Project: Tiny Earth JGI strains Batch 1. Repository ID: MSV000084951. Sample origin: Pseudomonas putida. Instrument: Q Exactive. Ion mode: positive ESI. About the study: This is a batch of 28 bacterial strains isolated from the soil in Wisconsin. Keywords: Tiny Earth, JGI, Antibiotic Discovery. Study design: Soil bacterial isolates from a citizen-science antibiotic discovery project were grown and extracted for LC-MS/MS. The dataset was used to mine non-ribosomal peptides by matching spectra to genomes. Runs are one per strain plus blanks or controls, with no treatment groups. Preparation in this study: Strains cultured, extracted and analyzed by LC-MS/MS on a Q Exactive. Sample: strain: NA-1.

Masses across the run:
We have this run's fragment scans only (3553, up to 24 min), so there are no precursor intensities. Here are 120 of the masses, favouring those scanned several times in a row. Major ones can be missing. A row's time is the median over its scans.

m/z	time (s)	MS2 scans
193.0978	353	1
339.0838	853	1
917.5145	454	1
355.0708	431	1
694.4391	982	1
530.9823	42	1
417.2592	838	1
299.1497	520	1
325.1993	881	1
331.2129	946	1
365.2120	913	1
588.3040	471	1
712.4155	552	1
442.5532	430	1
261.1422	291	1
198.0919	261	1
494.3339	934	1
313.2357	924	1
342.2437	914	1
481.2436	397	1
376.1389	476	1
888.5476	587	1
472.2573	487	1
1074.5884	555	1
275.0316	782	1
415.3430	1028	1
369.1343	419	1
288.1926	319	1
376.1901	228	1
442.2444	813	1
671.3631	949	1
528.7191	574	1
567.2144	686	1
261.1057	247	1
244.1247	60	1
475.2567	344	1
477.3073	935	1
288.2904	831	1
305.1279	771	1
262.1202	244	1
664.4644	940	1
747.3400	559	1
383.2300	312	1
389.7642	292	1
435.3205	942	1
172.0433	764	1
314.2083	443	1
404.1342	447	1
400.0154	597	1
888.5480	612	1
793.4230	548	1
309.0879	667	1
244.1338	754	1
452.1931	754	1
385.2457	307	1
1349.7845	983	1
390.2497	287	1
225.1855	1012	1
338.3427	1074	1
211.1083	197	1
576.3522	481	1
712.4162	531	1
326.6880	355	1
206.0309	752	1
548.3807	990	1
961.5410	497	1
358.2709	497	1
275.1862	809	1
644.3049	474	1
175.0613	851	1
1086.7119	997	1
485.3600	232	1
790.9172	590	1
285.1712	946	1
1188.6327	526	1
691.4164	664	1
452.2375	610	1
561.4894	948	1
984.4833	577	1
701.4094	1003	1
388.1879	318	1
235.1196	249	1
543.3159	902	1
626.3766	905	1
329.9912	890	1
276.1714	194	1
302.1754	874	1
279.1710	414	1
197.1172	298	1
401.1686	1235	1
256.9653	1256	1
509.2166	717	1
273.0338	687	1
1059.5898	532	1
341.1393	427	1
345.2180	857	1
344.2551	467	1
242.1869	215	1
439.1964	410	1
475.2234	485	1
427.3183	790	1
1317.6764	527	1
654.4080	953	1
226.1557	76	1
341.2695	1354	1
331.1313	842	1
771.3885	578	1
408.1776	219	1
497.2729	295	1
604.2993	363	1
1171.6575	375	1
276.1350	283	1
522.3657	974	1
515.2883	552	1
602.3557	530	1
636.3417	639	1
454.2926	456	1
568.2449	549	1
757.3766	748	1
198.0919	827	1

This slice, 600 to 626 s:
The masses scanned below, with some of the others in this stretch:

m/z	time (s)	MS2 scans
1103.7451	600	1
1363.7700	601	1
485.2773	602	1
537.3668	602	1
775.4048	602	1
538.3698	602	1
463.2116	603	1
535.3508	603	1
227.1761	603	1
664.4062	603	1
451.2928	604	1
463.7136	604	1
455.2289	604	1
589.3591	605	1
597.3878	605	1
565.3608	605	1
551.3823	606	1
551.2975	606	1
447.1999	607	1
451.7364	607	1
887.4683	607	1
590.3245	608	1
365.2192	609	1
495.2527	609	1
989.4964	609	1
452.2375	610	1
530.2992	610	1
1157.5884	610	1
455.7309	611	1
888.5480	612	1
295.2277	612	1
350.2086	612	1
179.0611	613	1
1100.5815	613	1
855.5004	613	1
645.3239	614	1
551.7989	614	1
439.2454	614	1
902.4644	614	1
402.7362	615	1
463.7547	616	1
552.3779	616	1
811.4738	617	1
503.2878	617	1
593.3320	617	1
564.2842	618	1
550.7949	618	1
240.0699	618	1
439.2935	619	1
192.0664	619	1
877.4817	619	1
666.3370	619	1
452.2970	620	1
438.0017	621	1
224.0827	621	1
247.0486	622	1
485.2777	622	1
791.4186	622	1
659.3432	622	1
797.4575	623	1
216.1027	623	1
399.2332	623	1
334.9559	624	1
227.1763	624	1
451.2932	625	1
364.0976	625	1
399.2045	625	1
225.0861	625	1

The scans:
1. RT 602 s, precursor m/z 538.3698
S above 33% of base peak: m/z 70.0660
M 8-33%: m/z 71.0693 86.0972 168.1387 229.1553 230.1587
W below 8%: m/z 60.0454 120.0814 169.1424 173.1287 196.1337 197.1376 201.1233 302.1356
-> Ion formula probably C28H49N4O6+. What was isolated is the M+1 isotope of that ion. Estimated probability 0.86.

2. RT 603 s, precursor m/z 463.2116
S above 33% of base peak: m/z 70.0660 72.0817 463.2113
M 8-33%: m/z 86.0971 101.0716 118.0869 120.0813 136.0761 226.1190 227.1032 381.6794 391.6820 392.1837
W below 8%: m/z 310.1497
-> Low-mass fragments fit 136.0761 C8H10NO+, 120.0813 C8H10N+, 118.0869 C5H12NO2+, 101.0716 C4H9N2O+, 86.0971 C5H12N+.

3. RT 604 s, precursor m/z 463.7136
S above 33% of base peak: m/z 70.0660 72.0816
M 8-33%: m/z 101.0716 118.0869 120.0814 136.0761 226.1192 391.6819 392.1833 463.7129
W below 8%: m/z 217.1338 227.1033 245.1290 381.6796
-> Low-mass fragments fit 136.0761 C8H10NO+, 120.0814 C8H10N+, 118.0869 C5H12NO2+, 101.0716 C4H9N2O+, 72.0816 C4H10N+.

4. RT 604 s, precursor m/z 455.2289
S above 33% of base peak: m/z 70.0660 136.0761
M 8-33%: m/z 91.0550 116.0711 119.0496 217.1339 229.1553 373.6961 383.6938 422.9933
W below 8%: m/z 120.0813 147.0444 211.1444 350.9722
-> Low-mass fragments fit 136.0761 C8H10NO+, 120.0813 C8H10N+, 116.0711 C5H10NO2+, 91.0550 C7H7+.

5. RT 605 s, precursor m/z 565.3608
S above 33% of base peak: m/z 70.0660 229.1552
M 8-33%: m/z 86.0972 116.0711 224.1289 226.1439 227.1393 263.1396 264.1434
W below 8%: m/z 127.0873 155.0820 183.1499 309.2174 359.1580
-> Low-mass fragments fit 155.0820 C7H11N2O2+, 116.0711 C5H10NO2+, 86.0972 C5H12N+.

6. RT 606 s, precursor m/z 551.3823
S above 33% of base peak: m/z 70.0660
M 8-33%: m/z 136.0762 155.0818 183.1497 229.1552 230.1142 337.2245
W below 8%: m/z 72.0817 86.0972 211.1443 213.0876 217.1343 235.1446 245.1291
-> Ion formula probably C29H51N4O6+. Estimated probability 0.59.
Annotated peaks:
70.0660 C4H8N+
72.0817 C4H10N+
86.0972 C5H12N+
136.0762 C8H10NO+
155.0818 C7H11N2O2+
183.1497 C10H19N2O+
211.1443 C11H19N2O2+
213.0876 C9H13N2O4+
217.1343 C13H17N2O+
229.1552 C11H21N2O3+
230.1142 C9H16N3O4+
235.1446 C13H19N2O2+
245.1291 C14H17N2O2+
337.2245 C17H29N4O3+

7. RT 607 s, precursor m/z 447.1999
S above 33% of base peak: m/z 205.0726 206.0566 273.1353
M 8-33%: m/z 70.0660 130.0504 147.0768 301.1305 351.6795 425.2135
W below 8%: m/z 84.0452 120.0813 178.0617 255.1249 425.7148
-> Ion formula probably C20H27N6O6+. Estimated probability 0.70.
Annotated peaks:
70.0660 C4H8N+
84.0452 C4H6NO+
120.0813 C8H10N+
130.0504 C5H8NO3+
147.0768 C5H11N2O3+
178.0617 C8H8N3O2+
205.0726 C9H9N4O2+
206.0566 C9H8N3O3+
255.1249 C14H15N4O+ (loss of C6H12N2O5)
301.1305 C15H17N4O3+ (loss of C5H10N2O3)
Structure candidates for C20H26N6O6 [M+H]+, most likely first:
NC(=O)CCC(NC(=O)C(Cc1cnc[nH]1)NC(=O)C(N)Cc1ccc(O)cc1)C(=O)O 16%
NC(=O)CCC(NC(=O)C(Cc1ccc(O)cc1)NC(=O)C(N)Cc1cnc[nH]1)C(=O)O 11%
not listed 73%

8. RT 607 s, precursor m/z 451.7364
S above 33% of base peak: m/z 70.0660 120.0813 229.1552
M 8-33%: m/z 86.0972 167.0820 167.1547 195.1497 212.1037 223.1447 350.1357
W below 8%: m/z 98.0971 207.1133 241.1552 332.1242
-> Low-mass fragments fit 167.1547 C10H19N2+, 167.0820 C8H11N2O2+, 120.0813 C8H10N+, 98.0971 C6H12N+, 86.0972 C5H12N+.

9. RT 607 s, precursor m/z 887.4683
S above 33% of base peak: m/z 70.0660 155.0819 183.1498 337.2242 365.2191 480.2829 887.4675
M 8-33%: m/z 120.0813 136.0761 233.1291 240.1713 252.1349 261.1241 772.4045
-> Likely formula C46H62N8O10 ([M+H]+, ion C46H63N8O10+). Estimated probability 0.94.
Annotated peaks:
70.0660 C4H8N+
120.0813 C8H10N+
136.0761 C8H10NO+
155.0819 C7H11N2O2+
183.1498 C10H19N2O+
233.1291 C13H17N2O2+
240.1713 C12H22N3O2+
252.1349 C12H18N3O3+
261.1241 C14H17N2O3+
772.4045 C41H54N7O8+ (loss of C5H9NO2)
887.4675 C46H63N8O10+ precursor
Structure candidates for C46H62N8O10 [M+H]+, most likely first:
CCC(C)C(NC(=O)C1CCCN1C(=O)CNC(=O)C1CCCN1C(=O)C(Cc1ccccc1)NC(=O)C1CCCN1C(=O)C(N)Cc1ccc(O)cc1)C(=O)N1CCCC1C(=O)O 49%
CC(C)CC(NC(=O)C1CCCN1C(=O)CNC(=O)C1CCCN1C(=O)C(Cc1ccccc1)NC(=O)C1CCCN1C(=O)C(N)Cc1ccc(O)cc1)C(=O)N1CCCC1C(=O)O (in silico) 4%
not listed 47%

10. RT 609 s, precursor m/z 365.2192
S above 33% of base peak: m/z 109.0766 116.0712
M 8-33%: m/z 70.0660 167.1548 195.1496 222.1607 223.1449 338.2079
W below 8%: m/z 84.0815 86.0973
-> Likely formula C18H28N4O4 ([M+H]+, ion C18H29N4O4+). Estimated probability 0.93.
Annotated peaks:
70.0660 C4H8N+
109.0766 C6H9N2+
116.0712 C5H10NO2+
167.1548 C10H19N2+ (loss of C8H10N2O4)
195.1496 C11H19N2O+ (loss of C7H10N2O3)
222.1607 C12H20N3O+ (loss of C6H9NO3)
223.1449 C12H19N2O2+ (loss of C6H10N2O2)
338.2079 C17H28N3O4+ (loss of HCN)

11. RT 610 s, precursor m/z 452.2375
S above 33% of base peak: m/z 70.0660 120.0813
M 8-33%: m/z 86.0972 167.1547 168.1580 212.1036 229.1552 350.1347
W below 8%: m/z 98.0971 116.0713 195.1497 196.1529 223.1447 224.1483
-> Low-mass fragments fit 167.1547 C10H19N2+, 120.0813 C8H10N+, 116.0713 C5H10NO2+, 98.0971 C6H12N+, 86.0972 C5H12N+.

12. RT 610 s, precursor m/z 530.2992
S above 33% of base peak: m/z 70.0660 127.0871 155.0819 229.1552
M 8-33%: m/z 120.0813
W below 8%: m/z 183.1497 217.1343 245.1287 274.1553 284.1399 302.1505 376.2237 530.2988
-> Likely formula C27H39N5O6 ([M+H]+, ion C27H40N5O6+). Estimated probability 0.99.
Annotated peaks:
70.0660 C4H8N+
120.0813 C8H10N+
127.0871 C6H11N2O+
155.0819 C7H11N2O2+
183.1497 C10H19N2O+
229.1552 C11H21N2O3+
302.1505 C16H20N3O3+
376.2237 C20H30N3O4+ (loss of C7H10N2O2)
530.2988 C27H40N5O6+ precursor
Structure candidates for C27H39N5O6 [M+H]+, most likely first:
CCC(C)C(NC(=O)C1CCCN1C(=O)C(Cc1ccccc1)NC(=O)C1CCCN1C(=O)CN)C(=O)O 49%
CC(C)CC(NC(=O)C1CCCN1C(=O)C(Cc1ccccc1)NC(=O)C1CCCN1C(=O)CN)C(=O)O 21%
not listed 30%

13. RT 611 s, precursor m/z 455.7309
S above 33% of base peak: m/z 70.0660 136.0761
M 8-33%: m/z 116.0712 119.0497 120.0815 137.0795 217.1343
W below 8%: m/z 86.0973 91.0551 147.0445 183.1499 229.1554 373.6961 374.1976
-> Low-mass fragments fit 136.0761 C8H10NO+, 120.0815 C8H10N+, 116.0712 C5H10NO2+, 91.0551 C7H7+, 86.0973 C5H12N+.

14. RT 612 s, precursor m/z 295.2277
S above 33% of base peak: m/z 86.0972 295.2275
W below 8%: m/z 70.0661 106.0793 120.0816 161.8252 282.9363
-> Low-mass fragments fit 86.0972 C5H12N+.

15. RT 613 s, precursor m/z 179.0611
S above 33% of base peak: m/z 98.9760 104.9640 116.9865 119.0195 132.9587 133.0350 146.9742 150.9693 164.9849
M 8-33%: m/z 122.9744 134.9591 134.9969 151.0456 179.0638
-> Ion formula probably C12H7N2+. Possibly formed in the source. Much of the strong signal is not assigned to this ion.

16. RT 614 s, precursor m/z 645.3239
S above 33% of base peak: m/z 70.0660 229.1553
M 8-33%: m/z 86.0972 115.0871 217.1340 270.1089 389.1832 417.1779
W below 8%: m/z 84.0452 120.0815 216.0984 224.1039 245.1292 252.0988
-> Likely formula C31H44N6O9 ([M+H]+, ion C31H45N6O9+). Estimated probability 0.92.
Annotated peaks:
70.0660 C4H8N+
84.0452 C4H6NO+
86.0972 C5H12N+
115.0871 C5H11N2O+
120.0815 C8H10N+
216.0984 C8H14N3O4+
217.1340 C13H17N2O+
224.1039 C10H14N3O3+
229.1553 C11H21N2O3+
245.1292 C14H17N2O2+
252.0988 C11H14N3O4+
270.1089 C11H16N3O5+
417.1779 C20H25N4O6+

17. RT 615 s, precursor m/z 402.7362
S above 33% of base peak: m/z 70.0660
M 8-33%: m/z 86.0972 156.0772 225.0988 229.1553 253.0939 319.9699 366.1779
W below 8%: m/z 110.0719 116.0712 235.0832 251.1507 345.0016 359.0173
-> Low-mass fragments fit 156.0772 C6H10N3O2+, 116.0712 C5H10NO2+, 110.0719 C5H8N3+, 86.0972 C5H12N+.

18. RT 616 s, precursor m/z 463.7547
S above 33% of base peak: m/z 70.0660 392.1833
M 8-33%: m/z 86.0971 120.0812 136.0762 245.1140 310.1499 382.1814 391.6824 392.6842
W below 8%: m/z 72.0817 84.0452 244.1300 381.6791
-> Low-mass fragments fit 136.0762 C8H10NO+, 120.0812 C8H10N+, 86.0971 C5H12N+, 84.0452 C4H6NO+.

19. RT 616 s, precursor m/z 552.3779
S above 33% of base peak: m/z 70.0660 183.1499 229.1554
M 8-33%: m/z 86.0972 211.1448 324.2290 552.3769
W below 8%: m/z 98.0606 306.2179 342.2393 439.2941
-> Likely formula C28H49N5O6 ([M+H]+, ion C28H50N5O6+). Estimated probability 0.99.
Annotated peaks:
70.0660 C4H8N+
86.0972 C5H12N+
183.1499 C10H19N2O+
211.1448 C11H19N2O2+
229.1554 C11H21N2O3+
324.2290 C17H30N3O3+
342.2393 C17H32N3O4+
552.3769 C28H50N5O6+ precursor
Structure candidates for C28H49N5O6 [M+H]+, most likely first:
CC(C)CC(N)C(=O)N1CCCC1C(=O)NC(CC(C)C)C(=O)N1CCCC1C(=O)NC(CC(C)C)C(=O)O 22%
CCC(C)C(N)C(=O)N1CCCC1C(=O)NC(C(=O)N1CCCC1C(=O)NC(C(=O)O)C(C)CC)C(C)CC (in silico) 14%
not listed 64%

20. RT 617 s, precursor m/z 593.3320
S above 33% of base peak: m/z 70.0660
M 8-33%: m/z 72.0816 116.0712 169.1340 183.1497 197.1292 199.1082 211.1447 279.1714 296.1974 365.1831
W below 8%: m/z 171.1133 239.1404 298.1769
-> Likely formula C28H44N6O8 ([M+H]+, ion C28H45N6O8+). Estimated probability 0.92.
Annotated peaks:
70.0660 C4H8N+
72.0816 C4H10N+
116.0712 C5H10NO2+
169.1340 C9H17N2O+
171.1133 C8H15N2O2+
183.1497 C10H19N2O+
197.1292 C10H17N2O2+
199.1082 C9H15N2O3+
211.1447 C11H19N2O2+
239.1404 C12H19N2O3+
279.1714 C15H23N2O3+
296.1974 C15H26N3O3+
298.1769 C14H24N3O4+
365.1831 C17H25N4O5+

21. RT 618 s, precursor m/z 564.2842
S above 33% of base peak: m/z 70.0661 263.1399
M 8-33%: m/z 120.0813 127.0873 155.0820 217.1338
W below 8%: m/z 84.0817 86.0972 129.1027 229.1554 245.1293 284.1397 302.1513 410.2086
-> Likely formula C30H37N5O6 ([M+H]+, ion C30H38N5O6+). Estimated probability 0.99.
Annotated peaks:
70.0661 C4H8N+
120.0813 C8H10N+
127.0873 C6H11N2O+
155.0820 C7H11N2O2+
217.1338 C13H17N2O+
263.1399 C14H19N2O3+
284.1397 C16H18N3O2+
Structure candidates for C30H37N5O6 [M+H]+, most likely first:
NCC(=O)N1CCCC1C(=O)NC(Cc1ccccc1)C(=O)N1CCCC1C(=O)NC(Cc1ccccc1)C(=O)O (in silico) 22%
not listed 78%

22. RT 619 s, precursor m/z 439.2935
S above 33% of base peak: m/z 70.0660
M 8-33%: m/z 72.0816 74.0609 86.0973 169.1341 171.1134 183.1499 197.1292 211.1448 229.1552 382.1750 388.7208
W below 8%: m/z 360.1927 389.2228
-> Likely formula C22H38N4O5 ([M+H]+, ion C22H39N4O5+). Estimated probability 0.97.
Annotated peaks:
70.0660 C4H8N+
72.0816 C4H10N+
74.0609 C3H8NO+
86.0973 C5H12N+
169.1341 C9H17N2O+
171.1134 C8H15N2O2+
183.1499 C10H19N2O+
197.1292 C10H17N2O2+
211.1448 C11H19N2O2+
229.1552 C11H21N2O3+

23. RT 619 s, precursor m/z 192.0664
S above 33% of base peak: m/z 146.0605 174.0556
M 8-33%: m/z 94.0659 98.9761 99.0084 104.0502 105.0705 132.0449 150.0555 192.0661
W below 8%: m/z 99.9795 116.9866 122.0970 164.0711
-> The ion is C10H10NO3+. Estimated probability 1.00.
Annotated peaks:
94.0659 C6H8N+ (loss of C4H2O3)
99.0084 C4H3O3+ (loss of C6H7N)
104.0502 C7H6N+ (loss of C3H4O3)
105.0705 C8H9+ (loss of C2HNO3)
132.0449 C8H6NO+ (loss of C2H4O2)
146.0605 C9H8NO+ (loss of CH2O2)
150.0555 C8H8NO2+ (loss of C2H2O)
164.0711 C9H10NO2+ (loss of CO)
174.0556 C10H8NO2+ (loss of H2O)
192.0661 C10H10NO3+ precursor

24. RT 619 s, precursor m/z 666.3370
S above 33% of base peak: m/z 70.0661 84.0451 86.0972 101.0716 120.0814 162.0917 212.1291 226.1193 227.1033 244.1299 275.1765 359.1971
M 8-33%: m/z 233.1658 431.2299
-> Low-mass fragments fit 162.0917 C10H12NO+, 120.0814 C8H10N+, 101.0716 C4H9N2O+, 86.0972 C5H12N+, 84.0451 C4H6NO+.

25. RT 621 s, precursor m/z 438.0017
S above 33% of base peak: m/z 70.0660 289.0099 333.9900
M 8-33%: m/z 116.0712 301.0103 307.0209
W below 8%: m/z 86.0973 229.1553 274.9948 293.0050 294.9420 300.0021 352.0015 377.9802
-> Low-mass fragments fit 116.0712 C5H10NO2+, 86.0973 C5H12N+.

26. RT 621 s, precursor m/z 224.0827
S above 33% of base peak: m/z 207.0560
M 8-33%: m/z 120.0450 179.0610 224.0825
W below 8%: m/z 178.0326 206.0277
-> [M+H]+ of C13H9N3O; probably phenazine-1-carboxamide, NC(=O)c1cccc2nc3ccccc3nc12 or a near isomer. Estimated probability 0.71.
Annotated peaks:
120.0450 C7H6NO+ (loss of C6H4N2)
179.0610 C12H7N2+ (loss of CH3NO)
207.0560 C13H7N2O+ (loss of NH3)
224.0825 C13H10N3O+ precursor
Structure candidates for C13H9N3O [M+H]+, most likely first:
phenazine-1-carboxamide, NC(=O)c1cccc2nc3ccccc3nc12 30%
not listed 70%

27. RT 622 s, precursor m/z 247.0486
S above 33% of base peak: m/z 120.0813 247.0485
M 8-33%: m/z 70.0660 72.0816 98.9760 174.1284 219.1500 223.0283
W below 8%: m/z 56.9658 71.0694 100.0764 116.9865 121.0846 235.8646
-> The ion is C13H8N2NaO2+. This ion alone may not settle the call.

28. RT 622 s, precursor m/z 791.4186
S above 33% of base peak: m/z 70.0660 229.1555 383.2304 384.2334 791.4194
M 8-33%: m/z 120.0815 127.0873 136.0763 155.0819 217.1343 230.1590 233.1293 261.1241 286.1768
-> [M+H]+ of C41H55N7O9; a weak lead is CCC(C)C(NC(=O)C1CCCN1C(=O)CNC(=O)C1CCCN1C(=O)C(Cc1ccccc1)NC(=O)C1CCCN1C(=O)C(N)Cc1ccc(O)cc1)C(=O)O or something close to it. What was isolated is the M+1 isotope of that ion. Estimated probability 0.59.

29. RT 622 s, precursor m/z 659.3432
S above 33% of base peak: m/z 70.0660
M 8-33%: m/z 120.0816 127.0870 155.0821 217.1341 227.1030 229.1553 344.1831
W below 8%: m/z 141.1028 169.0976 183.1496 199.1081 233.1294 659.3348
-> Likely formula C32H46N6O9 ([M+H]+, ion C32H47N6O9+). Estimated probability 0.97.
Annotated peaks:
70.0660 C4H8N+
120.0816 C8H10N+
127.0870 C6H11N2O+
141.1028 C7H13N2O+
155.0821 C7H11N2O2+
169.0976 C8H13N2O2+
183.1496 C10H19N2O+
199.1081 C9H15N2O3+
217.1341 C13H17N2O+
227.1030 C10H15N2O4+
229.1553 C11H21N2O3+
233.1294 C13H17N2O2+
344.1831 C15H26N3O6+

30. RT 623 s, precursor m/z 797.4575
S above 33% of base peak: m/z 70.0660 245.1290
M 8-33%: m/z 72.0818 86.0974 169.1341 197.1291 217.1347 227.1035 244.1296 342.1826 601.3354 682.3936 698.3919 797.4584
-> Likely formula C40H60N8O9 ([M+H]+, ion C40H61N8O9+). Estimated probability 0.77.
Annotated peaks:
70.0660 C4H8N+
72.0818 C4H10N+
86.0974 C5H12N+
169.1341 C9H17N2O+
197.1291 C10H17N2O2+
217.1347 C13H17N2O+
227.1035 C10H15N2O4+
244.1296 C10H18N3O4+
245.1290 C14H17N2O2+
342.1826 C19H24N3O3+
601.3354 C30H45N6O7+ (loss of C10H16N2O2)
682.3936 C35H52N7O7+ (loss of C5H9NO2)
797.4584 C40H61N8O9+ precursor
Structure candidates for C40H60N8O9 [M+H]+, most likely first:
CC(C)CC(NC(=O)C(Cc1ccccc1)NC(=O)C1CCCN1C(=O)C1CCCN1C(=O)C(N)C(C)C)C(=O)NC(CCC(N)=O)C(=O)N1CCCC1C(=O)O 48%
not listed 52%

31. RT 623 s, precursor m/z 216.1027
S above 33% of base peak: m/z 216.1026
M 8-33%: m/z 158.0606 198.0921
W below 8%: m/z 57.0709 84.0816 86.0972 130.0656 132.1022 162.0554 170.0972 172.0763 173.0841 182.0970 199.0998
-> Likely formula C13H13NO2 ([M+H]+, ion C13H14NO2+). Estimated probability 0.72.
Annotated peaks:
57.0709 C4H9+ (loss of C9H5NO2)
84.0816 C5H10N+ (loss of C8H4O2)
130.0656 C9H8N+ (loss of C4H6O2)
158.0606 C10H8NO+ (loss of C3H6O)
162.0554 C9H8NO2+ (loss of C4H6)
170.0972 C12H12N+ (loss of CH2O2)
172.0763 C11H10NO+ (loss of C2H4O)
198.0921 C13H12NO+ (loss of H2O)
199.0998 C13H13NO+•
216.1026 C13H14NO2+ precursor

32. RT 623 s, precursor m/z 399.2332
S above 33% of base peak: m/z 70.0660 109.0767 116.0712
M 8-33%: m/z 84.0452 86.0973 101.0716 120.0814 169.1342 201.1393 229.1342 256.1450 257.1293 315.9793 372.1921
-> Low-mass fragments fit 169.1342 C9H17N2O+, 120.0814 C8H10N+, 116.0712 C5H10NO2+, 109.0767 C6H9N2+, 101.0716 C4H9N2O+, 86.0973 C5H12N+, 84.0452 C4H6NO+.

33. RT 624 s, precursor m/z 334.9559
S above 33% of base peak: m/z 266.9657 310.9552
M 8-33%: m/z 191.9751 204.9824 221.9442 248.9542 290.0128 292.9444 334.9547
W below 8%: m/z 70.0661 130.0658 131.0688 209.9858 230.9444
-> Reads as inorganic or metal-containing ion. Estimated probability 0.80.

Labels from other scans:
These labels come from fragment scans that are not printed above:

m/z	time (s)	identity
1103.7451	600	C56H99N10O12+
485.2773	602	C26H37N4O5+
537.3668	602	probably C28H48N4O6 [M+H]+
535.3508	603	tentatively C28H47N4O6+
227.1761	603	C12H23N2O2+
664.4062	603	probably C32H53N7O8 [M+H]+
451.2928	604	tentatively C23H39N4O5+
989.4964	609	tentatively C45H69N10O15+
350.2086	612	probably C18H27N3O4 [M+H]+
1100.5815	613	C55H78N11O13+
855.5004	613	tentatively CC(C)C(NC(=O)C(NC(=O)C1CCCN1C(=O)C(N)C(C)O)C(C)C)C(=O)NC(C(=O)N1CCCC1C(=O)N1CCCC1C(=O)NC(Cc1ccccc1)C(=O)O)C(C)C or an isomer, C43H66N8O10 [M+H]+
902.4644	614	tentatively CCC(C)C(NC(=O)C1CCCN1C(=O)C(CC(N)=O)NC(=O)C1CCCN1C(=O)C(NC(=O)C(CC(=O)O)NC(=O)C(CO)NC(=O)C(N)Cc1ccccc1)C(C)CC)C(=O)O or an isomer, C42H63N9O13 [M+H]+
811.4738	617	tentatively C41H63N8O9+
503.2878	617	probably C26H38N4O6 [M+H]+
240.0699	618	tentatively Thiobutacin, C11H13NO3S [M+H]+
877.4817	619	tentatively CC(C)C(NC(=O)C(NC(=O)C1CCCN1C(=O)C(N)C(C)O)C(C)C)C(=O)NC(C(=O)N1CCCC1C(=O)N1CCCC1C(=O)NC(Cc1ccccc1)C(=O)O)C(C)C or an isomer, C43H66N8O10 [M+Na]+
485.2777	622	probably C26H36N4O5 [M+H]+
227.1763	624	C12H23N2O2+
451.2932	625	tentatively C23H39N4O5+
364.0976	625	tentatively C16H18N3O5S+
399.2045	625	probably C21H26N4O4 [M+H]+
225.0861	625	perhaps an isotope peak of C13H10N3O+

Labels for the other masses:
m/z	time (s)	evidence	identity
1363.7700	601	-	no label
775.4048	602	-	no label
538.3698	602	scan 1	perhaps an isotope peak of C28H49N4O6+
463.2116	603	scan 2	no label
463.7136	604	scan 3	no label
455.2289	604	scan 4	no label
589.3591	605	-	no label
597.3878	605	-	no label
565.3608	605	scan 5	no label
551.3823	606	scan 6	tentatively C29H51N4O6+
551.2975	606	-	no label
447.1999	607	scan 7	tentatively C20H27N6O6+
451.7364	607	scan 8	no label
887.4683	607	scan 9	probably C46H62N8O10 [M+H]+
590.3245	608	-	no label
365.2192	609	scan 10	probably C18H28N4O4 [M+H]+
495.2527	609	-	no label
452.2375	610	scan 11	no label
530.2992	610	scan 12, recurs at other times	probably C27H39N5O6 [M+H]+ (perhaps background, or a peak's tail)
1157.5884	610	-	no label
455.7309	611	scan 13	no label
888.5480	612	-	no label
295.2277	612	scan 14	no label
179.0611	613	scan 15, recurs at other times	tentatively C12H7N2+ (the spectrum may be mixed) (perhaps background, or a peak's tail)
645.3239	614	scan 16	probably C31H44N6O9 [M+H]+
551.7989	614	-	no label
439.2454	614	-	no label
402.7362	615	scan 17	no label
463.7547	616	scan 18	no label
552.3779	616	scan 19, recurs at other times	probably C28H49N5O6 [M+H]+ (perhaps background, or a peak's tail)
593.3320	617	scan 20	probably C28H44N6O8 [M+H]+
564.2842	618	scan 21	probably C30H37N5O6 [M+H]+
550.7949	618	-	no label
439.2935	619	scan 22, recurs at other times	probably C22H38N4O5 [M+H]+ (perhaps background, or a peak's tail)
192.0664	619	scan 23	C10H10NO3+
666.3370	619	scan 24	no label
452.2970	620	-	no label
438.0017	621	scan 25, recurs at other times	no label (perhaps background, or a peak's tail)
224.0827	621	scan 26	likely phenazine-1-carboxamide or an isomer, C13H9N3O [M+H]+
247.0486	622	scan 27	probably C13H8N2NaO2+
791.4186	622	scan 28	perhaps an isotope peak of C41H56N7O9+
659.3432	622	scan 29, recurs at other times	probably C32H46N6O9 [M+H]+ (perhaps background, or a peak's tail)
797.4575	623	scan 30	probably C40H60N8O9 [M+H]+
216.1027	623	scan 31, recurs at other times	probably C13H13NO2 [M+H]+ (perhaps background, or a peak's tail)
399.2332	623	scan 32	no label
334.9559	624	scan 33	probably an inorganic or metal-containing ion